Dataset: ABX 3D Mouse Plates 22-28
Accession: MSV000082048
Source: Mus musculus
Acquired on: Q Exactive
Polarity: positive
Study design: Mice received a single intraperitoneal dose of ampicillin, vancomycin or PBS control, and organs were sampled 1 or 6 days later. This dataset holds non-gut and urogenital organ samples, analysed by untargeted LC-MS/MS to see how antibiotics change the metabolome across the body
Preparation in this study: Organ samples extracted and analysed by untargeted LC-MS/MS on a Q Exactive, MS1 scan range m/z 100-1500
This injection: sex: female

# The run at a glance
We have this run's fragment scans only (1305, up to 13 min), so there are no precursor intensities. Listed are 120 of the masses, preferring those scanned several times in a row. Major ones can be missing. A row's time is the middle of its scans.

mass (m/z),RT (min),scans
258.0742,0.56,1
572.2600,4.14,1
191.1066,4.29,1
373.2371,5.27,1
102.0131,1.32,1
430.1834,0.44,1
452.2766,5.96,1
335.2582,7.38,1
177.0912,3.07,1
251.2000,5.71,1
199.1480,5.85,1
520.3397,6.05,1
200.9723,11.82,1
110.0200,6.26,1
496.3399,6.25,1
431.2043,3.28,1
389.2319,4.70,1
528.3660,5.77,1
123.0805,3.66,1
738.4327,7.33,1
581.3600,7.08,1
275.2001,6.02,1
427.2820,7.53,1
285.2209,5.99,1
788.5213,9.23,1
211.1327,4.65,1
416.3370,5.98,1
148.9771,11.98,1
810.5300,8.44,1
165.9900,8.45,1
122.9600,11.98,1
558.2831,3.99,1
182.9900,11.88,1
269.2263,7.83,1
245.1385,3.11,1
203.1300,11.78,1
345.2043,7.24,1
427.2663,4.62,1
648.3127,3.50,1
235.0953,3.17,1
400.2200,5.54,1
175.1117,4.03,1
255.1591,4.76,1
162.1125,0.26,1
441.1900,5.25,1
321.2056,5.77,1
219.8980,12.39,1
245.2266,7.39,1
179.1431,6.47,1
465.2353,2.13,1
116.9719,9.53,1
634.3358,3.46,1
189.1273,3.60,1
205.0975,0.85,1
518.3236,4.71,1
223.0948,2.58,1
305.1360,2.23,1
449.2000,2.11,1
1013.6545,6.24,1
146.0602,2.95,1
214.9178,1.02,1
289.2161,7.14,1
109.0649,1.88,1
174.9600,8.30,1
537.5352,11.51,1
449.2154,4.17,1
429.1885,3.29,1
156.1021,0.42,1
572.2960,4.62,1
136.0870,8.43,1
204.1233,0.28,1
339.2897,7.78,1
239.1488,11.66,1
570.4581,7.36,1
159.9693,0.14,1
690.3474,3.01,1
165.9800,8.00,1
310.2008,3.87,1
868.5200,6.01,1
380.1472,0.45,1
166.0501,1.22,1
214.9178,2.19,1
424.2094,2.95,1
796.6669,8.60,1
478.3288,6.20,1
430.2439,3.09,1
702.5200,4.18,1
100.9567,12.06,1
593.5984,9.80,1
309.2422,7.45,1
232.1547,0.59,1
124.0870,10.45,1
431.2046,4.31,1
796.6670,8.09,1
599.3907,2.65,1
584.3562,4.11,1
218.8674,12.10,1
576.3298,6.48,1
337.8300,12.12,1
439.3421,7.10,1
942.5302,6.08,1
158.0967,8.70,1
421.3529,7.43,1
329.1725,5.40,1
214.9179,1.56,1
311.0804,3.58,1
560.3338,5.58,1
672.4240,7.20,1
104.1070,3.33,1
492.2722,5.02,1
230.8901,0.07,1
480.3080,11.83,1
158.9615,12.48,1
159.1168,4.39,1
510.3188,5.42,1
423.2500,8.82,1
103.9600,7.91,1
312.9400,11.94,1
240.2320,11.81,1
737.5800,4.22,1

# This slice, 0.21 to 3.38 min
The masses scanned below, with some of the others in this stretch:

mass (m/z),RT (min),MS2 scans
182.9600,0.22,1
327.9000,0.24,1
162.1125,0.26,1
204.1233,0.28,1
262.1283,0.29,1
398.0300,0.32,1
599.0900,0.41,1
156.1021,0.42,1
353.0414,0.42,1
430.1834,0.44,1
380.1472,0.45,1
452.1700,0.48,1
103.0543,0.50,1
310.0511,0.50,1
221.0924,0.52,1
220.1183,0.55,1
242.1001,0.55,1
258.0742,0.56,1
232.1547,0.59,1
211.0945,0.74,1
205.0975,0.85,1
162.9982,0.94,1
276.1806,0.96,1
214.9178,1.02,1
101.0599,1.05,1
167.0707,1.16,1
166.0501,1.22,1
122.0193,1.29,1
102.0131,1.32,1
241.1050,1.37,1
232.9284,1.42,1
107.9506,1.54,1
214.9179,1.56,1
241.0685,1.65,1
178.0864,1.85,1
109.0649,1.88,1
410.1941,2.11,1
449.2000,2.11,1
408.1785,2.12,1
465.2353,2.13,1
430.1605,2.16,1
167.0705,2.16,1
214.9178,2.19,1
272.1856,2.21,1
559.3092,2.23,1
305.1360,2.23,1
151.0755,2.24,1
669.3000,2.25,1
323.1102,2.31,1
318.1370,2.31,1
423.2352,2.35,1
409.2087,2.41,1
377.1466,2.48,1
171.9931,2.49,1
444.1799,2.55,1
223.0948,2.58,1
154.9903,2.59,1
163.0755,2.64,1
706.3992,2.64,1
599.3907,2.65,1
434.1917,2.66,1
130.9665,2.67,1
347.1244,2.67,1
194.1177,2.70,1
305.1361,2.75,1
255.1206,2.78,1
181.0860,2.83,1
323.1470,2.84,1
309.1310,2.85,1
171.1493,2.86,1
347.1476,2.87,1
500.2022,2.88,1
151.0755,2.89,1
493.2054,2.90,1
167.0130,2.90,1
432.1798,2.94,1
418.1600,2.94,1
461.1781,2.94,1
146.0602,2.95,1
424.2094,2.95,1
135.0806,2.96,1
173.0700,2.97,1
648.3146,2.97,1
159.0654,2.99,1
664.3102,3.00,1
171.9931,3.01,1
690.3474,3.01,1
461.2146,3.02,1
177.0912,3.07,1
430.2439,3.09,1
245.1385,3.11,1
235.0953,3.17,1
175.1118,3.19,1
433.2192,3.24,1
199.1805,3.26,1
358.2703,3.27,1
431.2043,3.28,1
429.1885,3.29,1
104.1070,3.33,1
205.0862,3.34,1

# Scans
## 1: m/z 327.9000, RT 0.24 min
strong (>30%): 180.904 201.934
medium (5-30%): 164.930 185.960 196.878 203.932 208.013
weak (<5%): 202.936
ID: Reads as inorganic or metal-containing ion.

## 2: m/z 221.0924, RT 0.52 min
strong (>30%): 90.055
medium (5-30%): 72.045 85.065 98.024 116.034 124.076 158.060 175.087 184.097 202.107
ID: Best ion formula, uncertain: C11H13N2O3+.
Peaks: m/z 175.087 C10H11N2O+ (loss of CH2O2); m/z 158.060 C10H8NO+ (loss of CH5NO2); m/z 124.076 C7H10NO+ (loss of C4H3NO2); m/z 116.034 C4H6NO3+ (loss of C7H7N); m/z 98.024 C4H4NO2+ (loss of C7H9NO); m/z 90.055 C3H8NO2+ (loss of C8H5NO); m/z 85.065 C5H9O+ (loss of C6H4N2O2); m/z 72.045 C3H6NO+ (loss of C8H7NO2)
Chance of each structure for C11H12N2O3 [M+H]+: Oxindolylalanine, NC(CC1C(=O)Nc2ccccc21)C(=O)O (0.15); other (0.85)

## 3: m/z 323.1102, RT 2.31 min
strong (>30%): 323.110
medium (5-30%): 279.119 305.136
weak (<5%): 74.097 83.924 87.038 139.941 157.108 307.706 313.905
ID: Small ions: 157.108 C6H13N4O+, 74.097 C4H12N+. Formula: undetermined. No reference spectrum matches.

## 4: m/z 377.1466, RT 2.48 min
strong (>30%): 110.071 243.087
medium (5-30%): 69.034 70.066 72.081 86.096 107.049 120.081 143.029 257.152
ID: Tentatively Riboflavin, Cc1cc2nc3c(=O)[nH]c(=O)nc-3n(CC(O)C(O)C(O)CO)c2cc1C (C17H20N4O6, [M+H]+). Likely class: Pteridines and derivatives.
Peaks: m/z 120.081 C8H10N+; m/z 110.071 C5H8N3+; m/z 107.049 C7H7O+; m/z 86.096 C5H12N+; m/z 72.081 C4H10N+; m/z 70.066 C4H8N+; m/z 69.034 C4H5O+
Chance of each structure for C17H20N4O6 [M+H]+: Riboflavin, Cc1cc2nc3c(=O)[nH]c(=O)nc-3n(CC(O)C(O)C(O)CO)c2cc1C (0.69); Cc1cc2nc(-c3nnco3)c(=O)n(CC(O)C(O)C(O)CO)c2cc1C (0.08); Cc1cccc2c1nc1c(=O)n(C)c(=O)nc-1n2CC(O)C(O)C(O)CO (0.07); Cc1cc2nc3[nH]c(=O)n(CC(O)C(O)C(O)CO)c(=O)c3nc2cc1C (0.06); other (0.10)

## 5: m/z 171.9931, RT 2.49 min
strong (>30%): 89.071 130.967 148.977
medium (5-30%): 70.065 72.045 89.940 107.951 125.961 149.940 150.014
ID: Reads as inorganic or metal-containing ion.

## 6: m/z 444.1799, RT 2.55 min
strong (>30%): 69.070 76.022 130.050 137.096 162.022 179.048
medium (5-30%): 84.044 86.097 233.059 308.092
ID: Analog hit: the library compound | C=CC=CC=CC(=O)NC(CCC(=O)NC(CS)C(=O)NCC(=O)O)C(=O)O | [M+H]+ | delta +30.0470 | +C2H6. Ion C19H30N3O7S+, neutral C19H29N3O7S. The scaffold is a hypothesis.
Peaks: m/z 308.092 C10H18N3O6S+ (loss of C9H12O); m/z 233.059 C8H13N2O4S+; m/z 179.048 C5H11N2O3S+; m/z 162.022 C5H8NO3S+; m/z 137.096 C9H13O+; m/z 130.050 C5H8NO3+; m/z 84.044 C4H6NO+; m/z 76.022 C2H6NS+

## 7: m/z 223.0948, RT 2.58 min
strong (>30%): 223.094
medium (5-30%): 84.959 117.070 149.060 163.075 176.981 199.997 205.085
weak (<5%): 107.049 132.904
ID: Mass differences fit H2O to 205.085. Small ions: 107.049 C7H7O+. Formula: undetermined. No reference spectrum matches.

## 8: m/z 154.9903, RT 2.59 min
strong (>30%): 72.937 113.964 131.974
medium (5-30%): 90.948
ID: Reads as inorganic or metal-containing ion.

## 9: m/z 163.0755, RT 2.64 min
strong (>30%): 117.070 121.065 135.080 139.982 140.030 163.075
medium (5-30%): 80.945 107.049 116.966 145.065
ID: Ion formula C10H11O2+; adduct and structure open.
Peaks: m/z 163.075 precursor; m/z 145.065 C10H9O+ (loss of H2O); m/z 135.080 C9H11O+ (loss of CO); m/z 121.065 C8H9O+ (loss of C2H2O); m/z 117.070 C9H9+ (loss of CH2O2); m/z 107.049 C7H7O+ (loss of C3H4O)

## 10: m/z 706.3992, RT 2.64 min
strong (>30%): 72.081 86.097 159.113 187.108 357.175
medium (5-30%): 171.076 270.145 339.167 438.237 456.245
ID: Likely formula C30H55N7O12 ([M+H]+, ion C30H56N7O12+).
Peaks: m/z 438.237 C22H34N2O7+•; m/z 357.175 C14H29O10+; m/z 187.108 C8H15N2O3+; m/z 171.076 C7H11N2O3+; m/z 159.113 C7H15N2O2+; m/z 86.097 C5H12N+; m/z 72.081 C4H10N+
Chance of each structure for C30H55N7O12 [M+H]+: CC(C)CC(NC(=O)C(NC(=O)C(CO)NC(=O)C(NC(=O)C(NC(=O)C(N)CO)C(C)C)C(C)O)C(C)C)C(=O)NC(C(=O)O)C(C)O (in silico) (0.17); other (0.83)

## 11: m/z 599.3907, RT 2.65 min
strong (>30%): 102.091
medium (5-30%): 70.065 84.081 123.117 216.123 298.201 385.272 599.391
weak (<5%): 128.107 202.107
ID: Small ions: 123.117 C9H15+, 102.091 C5H12NO+, 84.081 C5H10N+, 70.065 C4H8N+. Commonly read as 84.081 (lysine or pipecolate immonium), though other structures fit. Ranked ion formulas (unconfirmed): C31H55N2O9+, score 0.28. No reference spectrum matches.

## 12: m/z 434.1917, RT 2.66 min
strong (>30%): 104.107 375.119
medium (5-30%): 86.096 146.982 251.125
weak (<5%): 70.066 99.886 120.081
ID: A weak lead: LPC 9:1;O, C17H34NO8P, [M+Na]+.
Peaks: m/z 375.119 C14H25NaO8P+ (loss of C3H9N); m/z 251.125 C12H20NaO4+ (loss of C5H14NO4P); m/z 146.982 C2H5NaO4P+; m/z 120.081 C8H10N+; m/z 104.107 C5H14NO+; m/z 86.096 C5H12N+

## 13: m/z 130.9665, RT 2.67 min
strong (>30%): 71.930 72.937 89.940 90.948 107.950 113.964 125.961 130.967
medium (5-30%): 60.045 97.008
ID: Reads as iron adduct ion (FeC2H5NO2+).

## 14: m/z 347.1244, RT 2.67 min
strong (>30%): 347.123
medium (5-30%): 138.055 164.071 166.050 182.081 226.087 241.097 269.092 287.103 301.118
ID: Likely formula C17H18N2O6 ([M+H]+, ion C17H19N2O6+).
Peaks: m/z 347.123 precursor; m/z 301.118 C16H17N2O4+ (loss of CH2O2); m/z 287.103 C15H15N2O4+ (loss of C2H4O2); m/z 269.092 C15H13N2O3+ (loss of C2H6O3); m/z 241.097 C14H13N2O2+ (loss of C3H6O4); m/z 226.087 C14H12NO2+ (loss of C3H7NO4); m/z 182.081 C9H12NO3+ (loss of C8H7NO3); m/z 166.050 C8H8NO3+ (loss of C9H11NO3); m/z 164.071 C9H10NO2+ (loss of C8H9NO4); m/z 138.055 C7H8NO2+

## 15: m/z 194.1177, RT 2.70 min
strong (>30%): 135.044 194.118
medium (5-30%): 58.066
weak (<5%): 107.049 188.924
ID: Tentatively (4-carboxyphenyl)methyl-trimethylazanium, C[N+](C)(C)Cc1ccc(C(=O)O)cc1 (C11H16NO2, [M]+).
Peaks: m/z 194.118 precursor; m/z 135.044 C8H7O2+ (loss of C3H9N); m/z 107.049 C7H7O+ (loss of C4H9NO); m/z 58.066 C3H8N+ (loss of C8H8O2)
Chance of each structure for C11H16NO2 [M]+: (4-carboxyphenyl)methyl-trimethylazanium, C[N+](C)(C)Cc1ccc(C(=O)O)cc1 (0.57); (3-carboxyphenyl)methyl-trimethylazanium, C[N+](C)(C)Cc1cccc(C(=O)O)c1 (0.06); other (0.37)

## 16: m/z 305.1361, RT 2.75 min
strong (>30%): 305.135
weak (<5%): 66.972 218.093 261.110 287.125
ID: Likely formula C15H22O5 ([M+Na]+, ion C15H22NaO5+).
Peaks: m/z 305.135 precursor; m/z 287.125 C15H20NaO4+ (loss of H2O); m/z 261.110 C13H18NaO4+ (loss of C2H4O)

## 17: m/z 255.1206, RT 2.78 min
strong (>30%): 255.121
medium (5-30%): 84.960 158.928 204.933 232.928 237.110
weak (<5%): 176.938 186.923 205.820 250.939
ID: Reads as inorganic or metal-containing ion.

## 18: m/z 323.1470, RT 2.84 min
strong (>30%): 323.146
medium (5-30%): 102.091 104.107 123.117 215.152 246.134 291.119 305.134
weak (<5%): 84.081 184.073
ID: Small ions: 123.117 C9H15+, 104.107 C5H14NO+, 102.091 C5H12NO+, 84.081 C5H10N+. Commonly read as 104.107 (choline), 84.081 (lysine or pipecolate immonium), though other structures fit. Ranked ion formulas (unconfirmed): C13H27N2O3S2+, score 0.20. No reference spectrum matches.

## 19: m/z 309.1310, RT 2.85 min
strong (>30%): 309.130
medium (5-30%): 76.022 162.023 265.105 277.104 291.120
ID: Best ion formula, uncertain: C14H22NaO6+.
Peaks: m/z 309.130 precursor; m/z 291.120 C14H20NaO5+ (loss of H2O); m/z 277.104 C13H18NaO5+ (loss of CH4O); m/z 265.105 C12H18NaO5+ (loss of C2H4O)

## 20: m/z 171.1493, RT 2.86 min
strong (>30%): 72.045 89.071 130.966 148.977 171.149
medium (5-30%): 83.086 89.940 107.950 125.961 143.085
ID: Best ion formula, uncertain: C9H19N2O+. Some main peaks are unassigned, so the spectrum may be mixed.

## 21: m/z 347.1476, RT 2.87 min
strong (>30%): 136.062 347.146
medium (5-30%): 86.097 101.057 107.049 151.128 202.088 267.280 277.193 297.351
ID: Small ions: 136.062 C5H6N5+, 107.049 C7H7O+, 86.097 C5H12N+. Commonly read as 136.062 (protonated adenine), 86.097 (leucine or isoleucine immonium), though other structures fit. Formula: undetermined. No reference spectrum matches.

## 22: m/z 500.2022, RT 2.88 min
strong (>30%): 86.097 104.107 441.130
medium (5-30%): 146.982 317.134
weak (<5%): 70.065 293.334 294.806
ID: Mass differences fit C3H9N to 441.130. Small ions: 104.107 C5H14NO+, 86.097 C5H12N+. Commonly read as 104.107 (choline), 86.097 (leucine or isoleucine immonium), though other structures fit. Formula: undetermined. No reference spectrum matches.

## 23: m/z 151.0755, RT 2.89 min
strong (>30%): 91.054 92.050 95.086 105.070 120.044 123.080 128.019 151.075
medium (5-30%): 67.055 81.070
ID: Ion formula C9H11O2+; adduct and structure open.
Peaks: m/z 151.075 precursor; m/z 123.080 C8H11O+ (loss of CO); m/z 105.070 C8H9+ (loss of CH2O2); m/z 95.086 C7H11+ (loss of C2O2); m/z 91.054 C7H7+ (loss of C2H4O2); m/z 81.070 C6H9+ (loss of C3H2O2); m/z 67.055 C5H7+ (loss of C4H4O2)

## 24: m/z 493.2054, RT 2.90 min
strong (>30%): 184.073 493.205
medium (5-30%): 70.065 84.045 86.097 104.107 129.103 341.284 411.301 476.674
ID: Small ions: 129.103 C6H13N2O+, 104.107 C5H14NO+, 86.097 C5H12N+, 84.045 C4H6NO+, 70.065 C4H8N+. Formula: undetermined. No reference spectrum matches.

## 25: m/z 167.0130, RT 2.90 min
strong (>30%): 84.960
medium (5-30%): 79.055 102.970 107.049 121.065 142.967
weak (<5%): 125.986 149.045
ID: Reads as inorganic or metal-containing ion.

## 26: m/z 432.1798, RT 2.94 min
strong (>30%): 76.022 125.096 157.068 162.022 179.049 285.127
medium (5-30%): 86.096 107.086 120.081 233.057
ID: Likely formula C18H29N3O7S ([M+H]+, ion C18H30N3O7S+). Likely class: Carboxylic acids and derivatives.
Peaks: m/z 285.127 C13H21N2O3S+ (loss of C5H9NO4); m/z 162.022 C5H8NO3S+; m/z 157.068 C8H13OS+; m/z 125.096 C8H13O+; m/z 120.081 C8H10N+; m/z 107.086 C8H11+; m/z 86.096 C5H12N+; m/z 76.022 C2H6NS+

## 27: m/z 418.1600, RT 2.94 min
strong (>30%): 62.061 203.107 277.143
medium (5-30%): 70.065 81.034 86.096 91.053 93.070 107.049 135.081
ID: Small ions: 135.081 C9H11O+, 107.049 C7H7O+, 93.070 C7H9+, 86.096 C5H12N+, 81.034 C5H5O+, 70.065 C4H8N+, 62.061 C2H8NO+. Ranked ion formulas (unconfirmed): C20H24N3O7+, score 0.08. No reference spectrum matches.

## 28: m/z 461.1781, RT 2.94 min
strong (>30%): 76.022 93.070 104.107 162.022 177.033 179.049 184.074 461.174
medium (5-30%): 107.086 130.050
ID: Small ions: 130.050 C5H8NO3+, 107.086 C8H11+, 104.107 C5H14NO+, 93.070 C7H9+. Commonly read as 104.107 (choline), though other structures fit. Ranked ion formulas (unconfirmed): C20H33N2O6S2+, score 0.12. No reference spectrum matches.

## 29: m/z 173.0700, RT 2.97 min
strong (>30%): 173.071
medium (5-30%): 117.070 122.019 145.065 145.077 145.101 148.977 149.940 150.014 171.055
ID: Ion formula C10H9N2O+; adduct and structure open.

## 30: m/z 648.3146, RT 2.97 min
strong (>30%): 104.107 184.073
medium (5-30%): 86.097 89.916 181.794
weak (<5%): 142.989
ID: Best ion formula, uncertain: C28H52NNaO12P+. This ion alone may not settle the call.
Peaks: m/z 142.989 C5H4O3P+; m/z 104.107 C5H14NO+; m/z 86.097 C5H12N+

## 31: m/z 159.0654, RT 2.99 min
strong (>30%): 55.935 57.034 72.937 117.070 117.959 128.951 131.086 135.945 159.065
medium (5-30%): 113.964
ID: Best ion formula, uncertain: C7H11O4+. This scan alone may not settle the call. Some main peaks are unassigned, so the spectrum may be mixed.

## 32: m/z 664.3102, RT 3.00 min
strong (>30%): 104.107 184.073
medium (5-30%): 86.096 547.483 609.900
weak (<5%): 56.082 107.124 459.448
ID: Small ions: 104.107 C5H14NO+, 86.096 C5H12N+. Commonly read as 104.107 (choline), though other structures fit. Formula: undetermined. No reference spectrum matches.

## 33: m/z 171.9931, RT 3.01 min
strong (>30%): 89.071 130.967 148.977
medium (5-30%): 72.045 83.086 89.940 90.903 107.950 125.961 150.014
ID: Reads as inorganic or metal-containing ion.

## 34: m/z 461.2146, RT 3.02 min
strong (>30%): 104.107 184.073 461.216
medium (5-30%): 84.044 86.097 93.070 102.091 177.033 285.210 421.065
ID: Small ions: 104.107 C5H14NO+, 102.091 C5H12NO+, 93.070 C7H9+, 86.097 C5H12N+, 84.044 C4H6NO+. Commonly read as 104.107 (choline), 84.044 (glutamate or glutamine fragment), though other structures fit. Formula: undetermined. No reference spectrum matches.

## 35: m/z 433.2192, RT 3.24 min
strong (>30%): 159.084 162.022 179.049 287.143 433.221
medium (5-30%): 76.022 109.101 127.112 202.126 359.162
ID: Ranked ion formulas (unconfirmed): C20H37N2O4S2+, score 0.69. Top candidate: [M+H]+ of C20H36N2O4S2. Under C20H37N2O4S2+: fragments: 287.143 C13H23N2O3S+, 202.126 C10H20NOS+, 162.022 C5H8NO3S+, 159.084 C8H15OS+, 127.112 C8H15O+, 109.101 C8H13+, 76.022 C2H6NS+. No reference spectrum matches.

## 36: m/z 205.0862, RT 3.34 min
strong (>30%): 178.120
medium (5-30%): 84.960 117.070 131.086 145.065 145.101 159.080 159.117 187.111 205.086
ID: Best ion formula, uncertain: C12H13O3+.

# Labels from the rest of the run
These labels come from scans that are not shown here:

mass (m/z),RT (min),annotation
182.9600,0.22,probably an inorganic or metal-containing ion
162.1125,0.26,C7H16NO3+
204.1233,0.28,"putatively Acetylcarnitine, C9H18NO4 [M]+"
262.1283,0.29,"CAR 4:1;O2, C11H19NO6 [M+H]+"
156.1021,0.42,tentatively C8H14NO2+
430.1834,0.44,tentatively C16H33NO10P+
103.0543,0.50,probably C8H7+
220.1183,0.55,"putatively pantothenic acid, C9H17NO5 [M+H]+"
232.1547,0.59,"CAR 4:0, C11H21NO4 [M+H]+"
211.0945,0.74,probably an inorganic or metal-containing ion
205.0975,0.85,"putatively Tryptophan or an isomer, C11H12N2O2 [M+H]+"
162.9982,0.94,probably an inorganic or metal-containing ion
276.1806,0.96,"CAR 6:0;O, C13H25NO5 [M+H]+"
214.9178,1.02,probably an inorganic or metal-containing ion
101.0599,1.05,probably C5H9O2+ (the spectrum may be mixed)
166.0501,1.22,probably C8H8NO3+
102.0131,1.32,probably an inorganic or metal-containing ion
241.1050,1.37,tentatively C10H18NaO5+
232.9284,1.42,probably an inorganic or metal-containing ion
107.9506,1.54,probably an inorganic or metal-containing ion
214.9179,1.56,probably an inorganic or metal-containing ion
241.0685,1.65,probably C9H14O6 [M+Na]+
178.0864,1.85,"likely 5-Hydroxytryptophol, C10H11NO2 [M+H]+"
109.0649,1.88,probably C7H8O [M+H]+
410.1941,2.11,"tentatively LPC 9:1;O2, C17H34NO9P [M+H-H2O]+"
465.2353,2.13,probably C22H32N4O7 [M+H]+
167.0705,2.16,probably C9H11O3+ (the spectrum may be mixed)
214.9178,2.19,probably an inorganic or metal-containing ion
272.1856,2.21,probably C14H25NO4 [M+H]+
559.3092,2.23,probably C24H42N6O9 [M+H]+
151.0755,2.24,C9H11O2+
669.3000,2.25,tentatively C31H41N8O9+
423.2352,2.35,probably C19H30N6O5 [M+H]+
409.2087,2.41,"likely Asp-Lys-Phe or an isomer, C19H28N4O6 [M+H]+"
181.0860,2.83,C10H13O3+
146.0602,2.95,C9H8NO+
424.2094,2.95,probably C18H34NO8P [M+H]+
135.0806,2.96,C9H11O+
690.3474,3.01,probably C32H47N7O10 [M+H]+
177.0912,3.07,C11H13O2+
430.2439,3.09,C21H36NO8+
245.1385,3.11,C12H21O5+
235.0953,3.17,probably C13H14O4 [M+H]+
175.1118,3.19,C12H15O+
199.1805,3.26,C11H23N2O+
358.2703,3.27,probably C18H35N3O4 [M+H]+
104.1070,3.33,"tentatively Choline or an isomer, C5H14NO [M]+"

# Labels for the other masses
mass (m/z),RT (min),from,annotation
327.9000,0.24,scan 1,probably an inorganic or metal-containing ion
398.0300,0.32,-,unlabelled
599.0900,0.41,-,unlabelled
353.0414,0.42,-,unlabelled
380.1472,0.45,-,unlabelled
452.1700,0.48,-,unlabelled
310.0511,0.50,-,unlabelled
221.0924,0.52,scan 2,tentatively C11H13N2O3+
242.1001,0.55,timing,probably [M+Na]+ of the molecule that gives 220.1183 (putatively pantothenic acid)
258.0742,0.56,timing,probably [M+K]+ of the molecule that gives 220.1183 (putatively pantothenic acid)
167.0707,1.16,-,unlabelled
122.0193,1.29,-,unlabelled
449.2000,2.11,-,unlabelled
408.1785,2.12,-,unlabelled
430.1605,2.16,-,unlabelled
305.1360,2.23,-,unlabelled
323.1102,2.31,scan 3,unlabelled
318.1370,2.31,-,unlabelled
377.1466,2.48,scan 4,"tentatively Riboflavin, C17H20N4O6 [M+H]+"
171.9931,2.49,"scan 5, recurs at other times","probably an inorganic or metal-containing ion (perhaps background, or a peak's tail)"
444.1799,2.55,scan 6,probably C19H29N3O7S [M+H]+
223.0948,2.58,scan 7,unlabelled
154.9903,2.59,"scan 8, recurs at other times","probably an inorganic or metal-containing ion (perhaps background, or a peak's tail)"
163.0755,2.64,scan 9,C10H11O2+
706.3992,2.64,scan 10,probably C30H55N7O12 [M+H]+
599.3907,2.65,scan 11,unlabelled
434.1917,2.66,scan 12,"tentatively LPC 9:1;O, C17H34NO8P [M+Na]+"
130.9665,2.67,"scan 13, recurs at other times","probably an iron adduct ion (perhaps background, or a peak's tail)"
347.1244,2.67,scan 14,probably C17H18N2O6 [M+H]+
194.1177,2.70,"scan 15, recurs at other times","tentatively (4-carboxyphenyl)methyl-trimethylazanium, C11H16NO2 [M]+, usually a lab contaminant (perhaps background, or a peak's tail)"
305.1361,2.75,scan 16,probably C15H22O5 [M+Na]+
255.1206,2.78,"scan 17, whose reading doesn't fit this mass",unlabelled
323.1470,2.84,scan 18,unlabelled
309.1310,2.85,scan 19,tentatively C14H22NaO6+
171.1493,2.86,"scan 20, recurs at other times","tentatively C9H19N2O+ (the spectrum may be mixed) (perhaps background, or a peak's tail)"
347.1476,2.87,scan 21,unlabelled
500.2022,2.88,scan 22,unlabelled
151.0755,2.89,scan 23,C9H11O2+
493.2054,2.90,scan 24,unlabelled
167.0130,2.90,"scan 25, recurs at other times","probably an inorganic or metal-containing ion (perhaps background, or a peak's tail)"
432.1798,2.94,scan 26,probably C18H29N3O7S [M+H]+
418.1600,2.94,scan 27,unlabelled
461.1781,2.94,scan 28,unlabelled
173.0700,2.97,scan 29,probably C10H9N2O+
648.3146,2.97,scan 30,tentatively C28H52NNaO12P+
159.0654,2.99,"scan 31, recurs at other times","tentatively C7H11O4+ (the spectrum may be mixed) (perhaps background, or a peak's tail)"
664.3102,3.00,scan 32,unlabelled
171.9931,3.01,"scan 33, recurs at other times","probably an inorganic or metal-containing ion (perhaps background, or a peak's tail)"
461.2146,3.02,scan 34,unlabelled
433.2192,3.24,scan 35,unlabelled
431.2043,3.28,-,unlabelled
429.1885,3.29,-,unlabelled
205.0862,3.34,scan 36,tentatively C12H13O3+

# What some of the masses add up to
- At 0.55 min, 3 masses probably come from one molecule, putatively pantothenic acid (C9H17NO5): 220.1183 [M+H]+, 242.1001 [M+Na]+ and 258.0742 [M+K]+.